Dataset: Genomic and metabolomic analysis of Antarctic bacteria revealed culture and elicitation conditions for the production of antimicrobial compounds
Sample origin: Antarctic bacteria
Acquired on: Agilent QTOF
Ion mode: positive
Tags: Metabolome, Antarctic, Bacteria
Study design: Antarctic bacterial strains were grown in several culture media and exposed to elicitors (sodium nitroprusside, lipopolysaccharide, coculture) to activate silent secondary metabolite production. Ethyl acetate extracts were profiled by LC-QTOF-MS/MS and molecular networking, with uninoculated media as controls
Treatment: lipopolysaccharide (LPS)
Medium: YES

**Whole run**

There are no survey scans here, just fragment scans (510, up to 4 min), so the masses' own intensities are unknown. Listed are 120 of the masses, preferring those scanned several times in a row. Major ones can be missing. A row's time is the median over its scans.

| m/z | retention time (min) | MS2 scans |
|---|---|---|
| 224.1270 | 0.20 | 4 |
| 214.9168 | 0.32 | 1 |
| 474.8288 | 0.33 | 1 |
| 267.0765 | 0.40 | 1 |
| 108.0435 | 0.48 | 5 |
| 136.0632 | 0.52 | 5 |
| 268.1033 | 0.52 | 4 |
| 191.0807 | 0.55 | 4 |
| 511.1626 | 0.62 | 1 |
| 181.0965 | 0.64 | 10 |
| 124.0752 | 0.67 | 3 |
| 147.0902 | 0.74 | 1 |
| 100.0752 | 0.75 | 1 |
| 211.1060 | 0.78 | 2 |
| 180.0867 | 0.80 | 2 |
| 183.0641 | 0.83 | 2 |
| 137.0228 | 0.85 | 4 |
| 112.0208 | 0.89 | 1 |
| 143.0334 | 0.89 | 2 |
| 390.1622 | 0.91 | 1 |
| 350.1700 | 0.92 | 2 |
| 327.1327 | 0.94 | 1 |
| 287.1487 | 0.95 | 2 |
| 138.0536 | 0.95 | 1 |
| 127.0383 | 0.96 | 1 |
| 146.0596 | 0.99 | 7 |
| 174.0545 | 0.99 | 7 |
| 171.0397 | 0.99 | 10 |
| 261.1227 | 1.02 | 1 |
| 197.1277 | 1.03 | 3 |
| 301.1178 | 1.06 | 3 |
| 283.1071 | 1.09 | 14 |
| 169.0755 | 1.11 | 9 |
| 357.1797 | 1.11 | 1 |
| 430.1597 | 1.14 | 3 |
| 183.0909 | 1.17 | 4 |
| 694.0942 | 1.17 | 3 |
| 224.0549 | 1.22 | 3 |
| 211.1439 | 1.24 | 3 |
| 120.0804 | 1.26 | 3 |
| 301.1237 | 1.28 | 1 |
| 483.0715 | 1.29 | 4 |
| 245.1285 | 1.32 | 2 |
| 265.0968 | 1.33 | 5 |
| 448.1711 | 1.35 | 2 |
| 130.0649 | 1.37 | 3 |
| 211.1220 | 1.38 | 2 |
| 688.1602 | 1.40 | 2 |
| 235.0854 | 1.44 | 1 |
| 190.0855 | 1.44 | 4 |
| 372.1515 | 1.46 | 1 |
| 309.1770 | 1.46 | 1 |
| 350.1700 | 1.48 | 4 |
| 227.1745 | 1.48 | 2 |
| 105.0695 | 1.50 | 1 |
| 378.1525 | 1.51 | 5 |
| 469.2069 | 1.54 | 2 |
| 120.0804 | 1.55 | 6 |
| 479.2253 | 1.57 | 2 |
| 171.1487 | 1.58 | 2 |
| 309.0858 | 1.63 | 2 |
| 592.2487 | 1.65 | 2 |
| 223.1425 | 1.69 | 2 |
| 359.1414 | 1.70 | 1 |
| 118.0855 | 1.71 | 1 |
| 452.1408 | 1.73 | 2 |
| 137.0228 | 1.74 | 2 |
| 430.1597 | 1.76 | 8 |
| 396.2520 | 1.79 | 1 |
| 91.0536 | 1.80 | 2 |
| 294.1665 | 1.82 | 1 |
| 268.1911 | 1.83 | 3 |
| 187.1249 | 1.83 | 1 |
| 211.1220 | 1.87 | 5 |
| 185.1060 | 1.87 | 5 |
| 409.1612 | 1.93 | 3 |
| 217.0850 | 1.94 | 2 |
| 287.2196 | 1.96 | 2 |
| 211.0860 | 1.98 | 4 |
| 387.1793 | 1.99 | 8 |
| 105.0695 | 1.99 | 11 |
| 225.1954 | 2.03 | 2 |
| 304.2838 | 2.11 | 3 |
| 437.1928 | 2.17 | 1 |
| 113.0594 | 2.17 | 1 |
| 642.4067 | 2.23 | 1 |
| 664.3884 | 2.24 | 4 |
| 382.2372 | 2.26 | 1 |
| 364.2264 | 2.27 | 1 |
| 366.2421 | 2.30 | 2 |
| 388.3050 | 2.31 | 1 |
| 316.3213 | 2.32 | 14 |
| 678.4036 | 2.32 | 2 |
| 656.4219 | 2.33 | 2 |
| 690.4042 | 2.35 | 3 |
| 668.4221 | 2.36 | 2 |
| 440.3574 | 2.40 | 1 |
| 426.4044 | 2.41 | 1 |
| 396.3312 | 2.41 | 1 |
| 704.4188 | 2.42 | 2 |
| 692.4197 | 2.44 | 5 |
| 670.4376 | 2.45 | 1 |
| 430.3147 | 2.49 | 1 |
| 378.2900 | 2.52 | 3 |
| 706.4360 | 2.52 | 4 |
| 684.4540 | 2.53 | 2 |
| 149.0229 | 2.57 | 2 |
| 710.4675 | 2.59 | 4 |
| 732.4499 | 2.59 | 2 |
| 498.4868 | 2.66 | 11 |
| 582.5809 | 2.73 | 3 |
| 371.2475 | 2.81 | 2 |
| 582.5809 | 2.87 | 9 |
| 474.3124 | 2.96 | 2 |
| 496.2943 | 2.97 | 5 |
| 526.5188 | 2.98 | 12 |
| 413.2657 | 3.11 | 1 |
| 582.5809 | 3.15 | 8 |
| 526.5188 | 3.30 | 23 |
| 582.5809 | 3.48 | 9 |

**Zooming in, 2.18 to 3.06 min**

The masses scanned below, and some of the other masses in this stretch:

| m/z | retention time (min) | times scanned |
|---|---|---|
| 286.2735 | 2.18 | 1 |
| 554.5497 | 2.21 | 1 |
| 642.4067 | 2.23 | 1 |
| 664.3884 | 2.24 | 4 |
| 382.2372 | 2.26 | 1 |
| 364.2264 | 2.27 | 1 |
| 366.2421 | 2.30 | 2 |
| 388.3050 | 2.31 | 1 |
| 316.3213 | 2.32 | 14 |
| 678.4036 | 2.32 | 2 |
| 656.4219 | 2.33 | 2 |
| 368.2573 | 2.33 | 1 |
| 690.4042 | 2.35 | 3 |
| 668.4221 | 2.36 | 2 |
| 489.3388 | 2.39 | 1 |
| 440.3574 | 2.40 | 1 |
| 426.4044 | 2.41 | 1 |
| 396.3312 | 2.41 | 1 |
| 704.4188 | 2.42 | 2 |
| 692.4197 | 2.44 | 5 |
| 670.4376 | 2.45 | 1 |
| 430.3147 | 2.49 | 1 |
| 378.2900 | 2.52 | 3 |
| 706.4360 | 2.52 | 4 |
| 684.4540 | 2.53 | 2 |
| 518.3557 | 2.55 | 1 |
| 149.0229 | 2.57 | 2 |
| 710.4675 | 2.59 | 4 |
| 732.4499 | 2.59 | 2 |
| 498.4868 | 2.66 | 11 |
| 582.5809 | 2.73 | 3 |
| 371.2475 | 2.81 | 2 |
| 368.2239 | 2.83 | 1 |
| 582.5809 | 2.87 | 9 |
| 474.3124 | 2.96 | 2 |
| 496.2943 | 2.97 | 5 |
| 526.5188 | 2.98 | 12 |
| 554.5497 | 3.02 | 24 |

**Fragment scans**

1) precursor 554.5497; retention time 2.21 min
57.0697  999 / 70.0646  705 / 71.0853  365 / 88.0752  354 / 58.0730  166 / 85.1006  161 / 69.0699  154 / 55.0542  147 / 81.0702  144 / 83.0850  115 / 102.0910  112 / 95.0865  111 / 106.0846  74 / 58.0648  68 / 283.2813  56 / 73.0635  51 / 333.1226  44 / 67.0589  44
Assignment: Best ion formula, uncertain: C35H72NO3+. Confidence 0.88.
Fragment ions:
- 55.0542: C4H7+
- 57.0697: C4H9+
- 69.0699: C5H9+
- 71.0853: C5H11+
- 73.0635: C4H9O+
- 81.0702: C6H9+
- 83.0850: C6H11+
- 85.1006: C6H13+
- 95.0865: C7H11+

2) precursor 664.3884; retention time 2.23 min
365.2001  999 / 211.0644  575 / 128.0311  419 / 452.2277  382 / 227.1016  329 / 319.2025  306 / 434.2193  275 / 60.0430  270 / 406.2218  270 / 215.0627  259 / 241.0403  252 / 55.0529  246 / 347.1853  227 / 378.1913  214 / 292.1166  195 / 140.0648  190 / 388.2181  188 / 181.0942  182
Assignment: Best ion formula, uncertain: C31H55N5NaO9+. Another ion of the same compound would help confirm this. Confidence 0.81.
Fragment ions:
- 55.0529: C4H7+
- 128.0311: C3H7NNaO3+

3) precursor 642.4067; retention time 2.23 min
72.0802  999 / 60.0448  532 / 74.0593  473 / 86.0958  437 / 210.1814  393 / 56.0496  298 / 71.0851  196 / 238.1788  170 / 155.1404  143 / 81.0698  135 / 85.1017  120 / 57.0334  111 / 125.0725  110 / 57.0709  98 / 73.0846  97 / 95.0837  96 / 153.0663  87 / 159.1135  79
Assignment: Best ion formula, uncertain: C31H56N5O9+. Confidence 0.82.
Fragment ions:
- 56.0496: C3H6N+
- 57.0334: C3H5O+
- 57.0709: C4H9+
- 60.0448: C2H6NO+
- 71.0851: C5H11+
- 72.0802: C4H10N+
- 74.0593: C3H8NO+
- 81.0698: C6H9+
- 85.1017: C6H13+
- 86.0958: C5H12N+
- 95.0837: C7H11+
- 153.0663: C7H9N2O2+
- 159.1135: C7H15N2O2+
- 238.1788: C14H24NO2+

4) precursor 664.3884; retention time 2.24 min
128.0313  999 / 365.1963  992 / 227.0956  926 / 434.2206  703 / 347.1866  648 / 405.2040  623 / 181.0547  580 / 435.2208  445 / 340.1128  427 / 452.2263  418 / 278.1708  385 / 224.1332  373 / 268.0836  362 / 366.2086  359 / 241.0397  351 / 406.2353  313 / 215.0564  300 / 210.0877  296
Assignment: Best ion formula, uncertain: C31H55N5NaO9+. Another ion of the same compound would help confirm this. Confidence 0.81.
Fragment ions:
- 128.0313: C3H7NNaO3+
- 224.1332: C6H18N5O4+
- 227.0956: C5H15N4O6+
- 406.2353: C21H32N3O5+

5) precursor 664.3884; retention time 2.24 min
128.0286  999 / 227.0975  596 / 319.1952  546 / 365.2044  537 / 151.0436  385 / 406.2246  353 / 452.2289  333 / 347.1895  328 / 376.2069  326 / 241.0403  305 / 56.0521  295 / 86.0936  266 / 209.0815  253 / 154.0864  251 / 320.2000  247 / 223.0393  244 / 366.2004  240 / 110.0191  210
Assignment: Best ion formula, uncertain: C31H55N5NaO9+. Another ion of the same compound would help confirm this. Confidence 0.81.
Fragment ions:
- 154.0864: C8H12NO2+

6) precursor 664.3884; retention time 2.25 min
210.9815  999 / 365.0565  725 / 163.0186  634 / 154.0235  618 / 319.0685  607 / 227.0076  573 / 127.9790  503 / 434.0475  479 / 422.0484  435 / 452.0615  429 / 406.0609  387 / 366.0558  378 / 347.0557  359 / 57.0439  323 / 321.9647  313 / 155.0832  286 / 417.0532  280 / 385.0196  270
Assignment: Best ion formula, uncertain: C31H55N5NaO9+. Another ion of the same compound would help confirm this.

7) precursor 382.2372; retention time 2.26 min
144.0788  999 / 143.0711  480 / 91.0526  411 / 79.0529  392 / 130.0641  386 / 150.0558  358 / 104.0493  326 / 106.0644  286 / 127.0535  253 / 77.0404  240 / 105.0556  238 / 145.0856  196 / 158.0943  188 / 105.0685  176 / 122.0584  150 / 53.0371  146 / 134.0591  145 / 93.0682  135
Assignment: Best ion formula, uncertain: C24H32NO3+. Confidence 0.65.
Fragment ions:
- 53.0371: C4H5+
- 79.0529: C6H7+
- 91.0526: C7H7+
- 93.0682: C7H9+
- 104.0493: C7H6N+
- 105.0556: C4H9O3+
- 105.0685: C8H9+
- 106.0644: C7H8N+
- 122.0584: C7H8NO+
- 127.0535: C10H7+
- 130.0641: C9H8N+
- 134.0591: C8H8NO+
- 143.0711: C7H11O3+
- 144.0788: C10H10N+
- 145.0856: C7H13O3+
- 150.0558: C8H8NO2+
- 158.0943: C11H12N+

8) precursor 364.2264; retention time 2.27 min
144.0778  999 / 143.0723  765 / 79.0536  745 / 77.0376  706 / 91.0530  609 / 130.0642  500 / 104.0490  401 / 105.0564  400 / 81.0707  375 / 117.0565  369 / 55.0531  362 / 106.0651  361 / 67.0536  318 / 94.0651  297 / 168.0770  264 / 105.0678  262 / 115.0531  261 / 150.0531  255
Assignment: Fragments with one fitting formula: 106.0651 C7H8N+, 94.0651 C6H8N+, 81.0707 C6H9+, 55.0531 C4H7+. No confident formula. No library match.

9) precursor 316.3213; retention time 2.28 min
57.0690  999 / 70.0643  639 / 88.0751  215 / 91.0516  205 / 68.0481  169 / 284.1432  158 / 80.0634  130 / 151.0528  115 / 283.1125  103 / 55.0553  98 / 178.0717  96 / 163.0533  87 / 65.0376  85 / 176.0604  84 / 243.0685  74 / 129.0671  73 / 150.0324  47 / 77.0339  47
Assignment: Best ion formula, uncertain: C19H42NO2+. Confidence 0.71.
Fragment ions:
- 55.0553: C4H7+
- 57.0690: C4H9+
- 65.0376: C5H5+

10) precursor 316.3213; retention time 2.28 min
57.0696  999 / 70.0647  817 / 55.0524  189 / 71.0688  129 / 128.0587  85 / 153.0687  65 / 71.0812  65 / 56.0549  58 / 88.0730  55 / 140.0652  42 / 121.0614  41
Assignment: Ion formula C19H42NO2+; adduct and structure open. A better scan would help confirm this. Confidence 0.97.
Fragment ions:
- 57.0696: C4H9+

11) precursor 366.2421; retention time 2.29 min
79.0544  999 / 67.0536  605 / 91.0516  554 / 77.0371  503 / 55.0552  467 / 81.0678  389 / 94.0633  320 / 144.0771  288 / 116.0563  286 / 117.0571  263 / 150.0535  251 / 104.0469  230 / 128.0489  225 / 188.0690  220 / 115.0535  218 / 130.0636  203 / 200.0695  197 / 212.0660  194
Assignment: Ion formula C24H32NO2+; adduct and structure open. A better scan would help confirm this. Confidence 0.92.
Fragment ions:
- 55.0552: C4H7+
- 67.0536: C5H7+
- 77.0371: C6H5+
- 79.0544: C6H7+
- 94.0633: C6H8N+
- 115.0535: C9H7+
- 128.0489: C9H6N+
- 130.0636: C9H8N+
- 150.0535: C8H8NO2+
- 188.0690: C11H10NO2+ (C13H22 lost)
- 200.0695: C12H10NO2+ (C12H22 lost)

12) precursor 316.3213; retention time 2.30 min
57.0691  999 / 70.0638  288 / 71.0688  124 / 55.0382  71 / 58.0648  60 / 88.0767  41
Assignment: Tentatively 2-[2-hydroxyethyl(pentadecyl)amino]ethanol, CCCCCCCCCCCCCCCN(CCO)CCO or a related isomer (C19H41NO2, [M+H]+). Confidence 0.53. Class: Organonitrogen compounds.
Fragment ions:
- 57.0691: C4H9+
- 58.0648: C3H8N+
- 70.0638: C4H8N+
- 88.0767: C4H10NO+

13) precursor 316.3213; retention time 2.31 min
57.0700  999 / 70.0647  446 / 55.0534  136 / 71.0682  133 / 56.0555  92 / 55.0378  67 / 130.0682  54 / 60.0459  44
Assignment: Tentatively 2-[2-hydroxyethyl(pentadecyl)amino]ethanol, CCCCCCCCCCCCCCCN(CCO)CCO or a related isomer (C19H41NO2, [M+H]+). Confidence 0.55.
Fragment ions:
- 55.0534: C4H7+
- 57.0700: C4H9+
- 70.0647: C4H8N+

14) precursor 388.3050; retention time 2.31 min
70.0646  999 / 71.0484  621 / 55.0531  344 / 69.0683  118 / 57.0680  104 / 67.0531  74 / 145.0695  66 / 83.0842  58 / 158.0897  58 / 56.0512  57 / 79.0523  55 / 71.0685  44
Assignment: Ion C21H42NO5+, likely [M+H]+ of C21H41NO5; structure open. Confidence 0.84.
Fragment ions:
- 55.0531: C4H7+
- 67.0531: C5H7+
- 69.0683: C5H9+
- 70.0646: C4H8N+
- 71.0484: C4H7O+
- 79.0523: C6H7+
- 83.0842: C6H11+

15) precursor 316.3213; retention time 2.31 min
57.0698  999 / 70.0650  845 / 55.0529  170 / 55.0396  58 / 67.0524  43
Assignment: Tentatively 2-[2-hydroxyethyl(pentadecyl)amino]ethanol, CCCCCCCCCCCCCCCN(CCO)CCO or a related isomer (C19H41NO2, [M+H]+). Confidence 0.56. Class: Organonitrogen compounds.
Fragment ions:
- 55.0529: C4H7+
- 57.0698: C4H9+
- 67.0524: C5H7+
- 70.0650: C4H8N+

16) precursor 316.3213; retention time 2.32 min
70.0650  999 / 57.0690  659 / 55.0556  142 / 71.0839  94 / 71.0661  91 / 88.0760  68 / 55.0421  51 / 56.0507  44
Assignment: Tentatively 2-[2-hydroxyethyl(pentadecyl)amino]ethanol, CCCCCCCCCCCCCCCN(CCO)CCO or a related isomer (C19H41NO2, [M+H]+). Confidence 0.55. Class: Organonitrogen compounds.
Fragment ions:
- 55.0556: C4H7+
- 56.0507: C3H6N+
- 57.0690: C4H9+
- 70.0650: C4H8N+
- 71.0839: C5H11+
- 88.0760: C4H10NO+

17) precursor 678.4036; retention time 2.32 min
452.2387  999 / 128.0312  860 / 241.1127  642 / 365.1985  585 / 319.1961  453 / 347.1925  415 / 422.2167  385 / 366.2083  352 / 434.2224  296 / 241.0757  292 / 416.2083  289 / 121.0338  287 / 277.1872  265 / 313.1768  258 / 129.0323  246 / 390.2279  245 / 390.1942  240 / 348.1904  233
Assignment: Ion C32H57N5NaO9+, likely [M+Na]+ of C32H57N5O9; structure open. Another ion of the same compound would help confirm this. Confidence 0.87.
Fragment ions:
- 128.0312: C3H7NNaO3+

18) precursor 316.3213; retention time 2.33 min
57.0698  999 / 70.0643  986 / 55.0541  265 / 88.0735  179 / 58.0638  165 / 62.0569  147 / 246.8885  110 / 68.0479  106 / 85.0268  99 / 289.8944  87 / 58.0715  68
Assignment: Tentatively 2-[2-hydroxyethyl(pentadecyl)amino]ethanol, CCCCCCCCCCCCCCCN(CCO)CCO or a related isomer (C19H41NO2, [M+H]+). Confidence 0.55. Class: Organonitrogen compounds.
Fragment ions:
- 55.0541: C4H7+
- 57.0698: C4H9+
- 58.0638: C3H8N+
- 68.0479: C4H6N+
- 70.0643: C4H8N+

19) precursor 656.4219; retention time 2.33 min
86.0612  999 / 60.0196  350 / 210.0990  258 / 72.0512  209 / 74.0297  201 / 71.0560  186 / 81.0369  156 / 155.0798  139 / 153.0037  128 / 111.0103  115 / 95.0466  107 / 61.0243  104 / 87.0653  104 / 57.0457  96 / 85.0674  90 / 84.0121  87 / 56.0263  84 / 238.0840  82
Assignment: Elutes with scan 17, and the two masses fit one molecule, C32H57N5O9, as [M+Na]+ there and [M+H]+ here. That would make the ion C32H58N5O9+.
Fragment ions:
- 57.0457: C2H5N2+
- 86.0612: C4H8NO+
- 210.0990: C8H12N5O2+

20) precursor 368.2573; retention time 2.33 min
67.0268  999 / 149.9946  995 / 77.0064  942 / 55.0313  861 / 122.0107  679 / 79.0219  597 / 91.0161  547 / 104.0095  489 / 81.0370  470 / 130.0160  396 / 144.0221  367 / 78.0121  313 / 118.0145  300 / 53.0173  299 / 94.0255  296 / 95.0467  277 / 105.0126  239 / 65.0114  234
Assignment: No confident formula. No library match.

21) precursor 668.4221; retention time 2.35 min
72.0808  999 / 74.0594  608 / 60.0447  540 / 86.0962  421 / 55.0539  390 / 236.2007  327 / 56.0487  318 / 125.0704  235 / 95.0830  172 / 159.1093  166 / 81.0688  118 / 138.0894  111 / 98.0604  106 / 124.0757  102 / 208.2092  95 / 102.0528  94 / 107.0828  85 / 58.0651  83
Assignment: Best ion formula, uncertain: C33H58N5O9+. Confidence 0.68.
Candidates for C33H57N5O9 [M+H]+, with the chance of each:
- Stephensiolide F, CCCCCCC=CCCCC(=O)NC1C(=O)NC(CO)C(=O)NC(CO)C(=O)NC(C(C)C)C(=O)NC(C(C)CC)C(=O)OC1C (0.30)
- other (0.70)
Fragment ions:
- 55.0539: C4H7+
- 56.0487: C3H6N+
- 58.0651: C3H8N+
- 60.0447: C2H6NO+
- 72.0808: C4H10N+
- 74.0594: C3H8NO+
- 81.0688: C6H9+
- 86.0962: C5H12N+
- 98.0604: C5H8NO+
- 124.0757: C7H10NO+
- 125.0704: C6H9N2O+
- 236.2007: C15H26NO+

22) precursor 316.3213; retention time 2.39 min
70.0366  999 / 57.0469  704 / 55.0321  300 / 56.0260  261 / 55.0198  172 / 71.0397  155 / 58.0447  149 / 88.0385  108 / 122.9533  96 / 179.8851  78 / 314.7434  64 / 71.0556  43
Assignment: Best ion formula, uncertain: C19H42NO2+. A better scan would help confirm this. Much of the strong signal is not assigned to this ion.

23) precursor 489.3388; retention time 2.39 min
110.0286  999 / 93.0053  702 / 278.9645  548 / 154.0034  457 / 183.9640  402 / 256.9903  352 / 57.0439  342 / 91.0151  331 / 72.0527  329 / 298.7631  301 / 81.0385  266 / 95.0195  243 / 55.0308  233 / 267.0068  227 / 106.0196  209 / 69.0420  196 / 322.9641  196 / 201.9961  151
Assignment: Best ion formula, uncertain: C24H50NaO8+. Another ion of the same compound would help confirm this. Much of the strong signal is not assigned to this ion.

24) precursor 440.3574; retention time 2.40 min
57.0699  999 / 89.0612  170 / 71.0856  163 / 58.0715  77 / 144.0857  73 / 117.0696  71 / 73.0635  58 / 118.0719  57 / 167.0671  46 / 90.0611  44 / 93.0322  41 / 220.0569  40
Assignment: Ion C22H50NO7+, likely [M+NH4]+ of C22H46O7; structure open. Confidence 0.81.
Candidates for C22H46O7 [M+NH4]+, with the chance of each:
- CCCCCCCCCCOCCOCCOCCOCCOCCOCCO (0.50)
- other (0.50)
Fragment ions:
- 57.0699: C4H9+
- 71.0856: C5H11+
- 73.0635: C4H9O+
- 93.0322: C6H5O+
- 117.0696: C9H9+

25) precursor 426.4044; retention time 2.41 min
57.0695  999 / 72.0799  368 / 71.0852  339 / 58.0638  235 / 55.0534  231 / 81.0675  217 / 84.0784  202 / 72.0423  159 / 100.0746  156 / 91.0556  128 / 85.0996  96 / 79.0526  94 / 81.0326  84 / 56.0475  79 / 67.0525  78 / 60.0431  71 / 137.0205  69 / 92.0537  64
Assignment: Fragments with one fitting formula: 85.0996 C6H13+, 72.0799 C4H10N+, 71.0852 C5H11+, 60.0431 C2H6NO+, 58.0638 C3H8N+, 57.0695 C4H9+, 55.0534 C4H7+. Formula candidates: C30H52N+ 0.26. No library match.

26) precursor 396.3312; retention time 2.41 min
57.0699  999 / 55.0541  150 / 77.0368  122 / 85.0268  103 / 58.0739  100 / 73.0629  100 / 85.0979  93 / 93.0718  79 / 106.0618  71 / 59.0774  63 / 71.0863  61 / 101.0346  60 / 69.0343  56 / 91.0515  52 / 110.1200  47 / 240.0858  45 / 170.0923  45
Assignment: Ion C20H46NO6+, likely [M+NH4]+ of C20H42O6; structure open. A better scan would help confirm this. Confidence 0.71.
Fragment ions:
- 55.0541: C4H7+
- 57.0699: C4H9+
- 69.0343: C4H5O+
- 71.0863: C5H11+
- 77.0368: C6H5+
- 85.0268: C4H5O2+

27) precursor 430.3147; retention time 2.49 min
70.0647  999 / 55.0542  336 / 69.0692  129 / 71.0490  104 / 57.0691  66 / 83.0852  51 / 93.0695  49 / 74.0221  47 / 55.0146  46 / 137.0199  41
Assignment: Best ion formula, uncertain: C23H44NO6+. Confidence 0.56.
Fragment ions:
- 55.0542: C4H7+
- 57.0691: C4H9+
- 69.0692: C5H9+
- 70.0647: C4H8N+
- 71.0490: C4H7O+
- 74.0221: C2H4NO2+
- 83.0852: C6H11+
- 93.0695: C7H9+

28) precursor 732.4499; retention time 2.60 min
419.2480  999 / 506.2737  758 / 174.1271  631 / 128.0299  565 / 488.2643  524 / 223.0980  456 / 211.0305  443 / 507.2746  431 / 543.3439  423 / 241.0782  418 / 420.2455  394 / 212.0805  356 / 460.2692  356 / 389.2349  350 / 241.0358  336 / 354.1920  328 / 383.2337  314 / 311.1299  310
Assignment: Formula candidates: C37H66NO13+ 0.21. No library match.

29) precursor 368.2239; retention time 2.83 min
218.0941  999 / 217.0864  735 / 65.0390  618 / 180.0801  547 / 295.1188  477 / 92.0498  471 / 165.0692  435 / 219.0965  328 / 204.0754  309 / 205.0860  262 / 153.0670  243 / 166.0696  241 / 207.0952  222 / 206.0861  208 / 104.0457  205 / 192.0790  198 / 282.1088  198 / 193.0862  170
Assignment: Fragments with one fitting formula: 92.0498 C6H6N+, 65.0390 C5H5+. No confident formula. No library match.

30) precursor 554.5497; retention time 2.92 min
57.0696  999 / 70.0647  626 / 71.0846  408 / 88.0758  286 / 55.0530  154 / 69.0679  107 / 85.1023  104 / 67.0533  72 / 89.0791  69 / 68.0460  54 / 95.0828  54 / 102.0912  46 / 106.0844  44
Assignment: Best ion formula, uncertain: C35H72NO3+. Confidence 0.88.
Fragment ions:
- 55.0530: C4H7+
- 57.0696: C4H9+
- 67.0533: C5H7+
- 71.0846: C5H11+
- 85.1023: C6H13+

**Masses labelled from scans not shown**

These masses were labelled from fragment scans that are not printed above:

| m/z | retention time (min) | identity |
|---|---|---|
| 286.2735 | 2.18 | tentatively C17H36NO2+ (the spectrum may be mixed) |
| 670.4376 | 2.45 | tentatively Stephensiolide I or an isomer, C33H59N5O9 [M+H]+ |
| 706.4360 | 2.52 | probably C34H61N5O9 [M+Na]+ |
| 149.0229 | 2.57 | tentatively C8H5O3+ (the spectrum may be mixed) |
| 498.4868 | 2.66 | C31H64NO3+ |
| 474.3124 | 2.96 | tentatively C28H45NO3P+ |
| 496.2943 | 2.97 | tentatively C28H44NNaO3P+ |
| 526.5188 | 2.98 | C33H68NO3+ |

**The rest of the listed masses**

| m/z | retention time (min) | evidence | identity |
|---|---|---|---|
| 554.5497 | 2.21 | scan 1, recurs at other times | tentatively C35H72NO3+ (perhaps background, or a peak's tail) |
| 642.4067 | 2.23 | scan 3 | tentatively C31H56N5O9+ |
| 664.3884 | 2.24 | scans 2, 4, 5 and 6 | tentatively C31H55N5NaO9+ |
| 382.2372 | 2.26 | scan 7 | tentatively C24H32NO3+ |
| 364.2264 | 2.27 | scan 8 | unknown |
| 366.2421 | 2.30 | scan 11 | probably C24H32NO2+ |
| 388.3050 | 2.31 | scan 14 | probably C21H41NO5 [M+H]+ |
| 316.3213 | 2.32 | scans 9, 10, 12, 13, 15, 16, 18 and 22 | tentatively 2-[2-hydroxyethyl(pentadecyl)amino]ethanol or an isomer, C19H41NO2 [M+H]+, usually a lab contaminant |
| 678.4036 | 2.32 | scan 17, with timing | probably [M+Na]+ of the molecule that gives 656.4219 (C32H57N5O9) |
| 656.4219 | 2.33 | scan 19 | probably C32H57N5O9 [M+H]+ |
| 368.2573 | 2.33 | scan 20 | unknown |
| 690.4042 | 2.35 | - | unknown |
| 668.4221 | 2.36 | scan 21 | tentatively C33H58N5O9+ |
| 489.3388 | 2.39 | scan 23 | tentatively C24H50NaO8+ (the spectrum may be mixed) |
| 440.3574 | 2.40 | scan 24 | probably C22H46O7 [M+NH4]+ |
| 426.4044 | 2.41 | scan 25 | unknown |
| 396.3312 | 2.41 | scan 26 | probably C20H42O6 [M+NH4]+ |
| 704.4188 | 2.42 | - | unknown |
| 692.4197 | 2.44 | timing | probably [M+Na]+ of the molecule that gives 670.4376 (tentatively Stephensiolide I or an isomer) |
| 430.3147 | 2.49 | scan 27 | tentatively C23H44NO6+ |
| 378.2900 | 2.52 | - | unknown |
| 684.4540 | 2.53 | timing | probably [M+H]+ of the molecule that gives 706.4360 (C34H61N5O9) |
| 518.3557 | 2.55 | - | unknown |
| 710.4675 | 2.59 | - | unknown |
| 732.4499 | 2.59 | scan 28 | unknown |
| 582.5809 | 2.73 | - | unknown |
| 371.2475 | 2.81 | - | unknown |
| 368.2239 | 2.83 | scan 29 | unknown |
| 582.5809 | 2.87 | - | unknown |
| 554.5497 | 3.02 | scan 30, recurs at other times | tentatively C35H72NO3+ (perhaps background, or a peak's tail) |

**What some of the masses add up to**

- At 2.33 min, 2 masses probably come from one molecule, C32H57N5O9: 656.4219 [M+H]+ and 678.4036 [M+Na]+.
- At 2.45 min, 2 masses probably come from one molecule, tentatively Stephensiolide I or an isomer (C33H59N5O9): 670.4376 [M+H]+ and 692.4197 [M+Na]+.
- At 2.52 min, 2 masses probably come from one molecule, C34H61N5O9: 706.4360 [M+Na]+ and 684.4540 [M+H]+.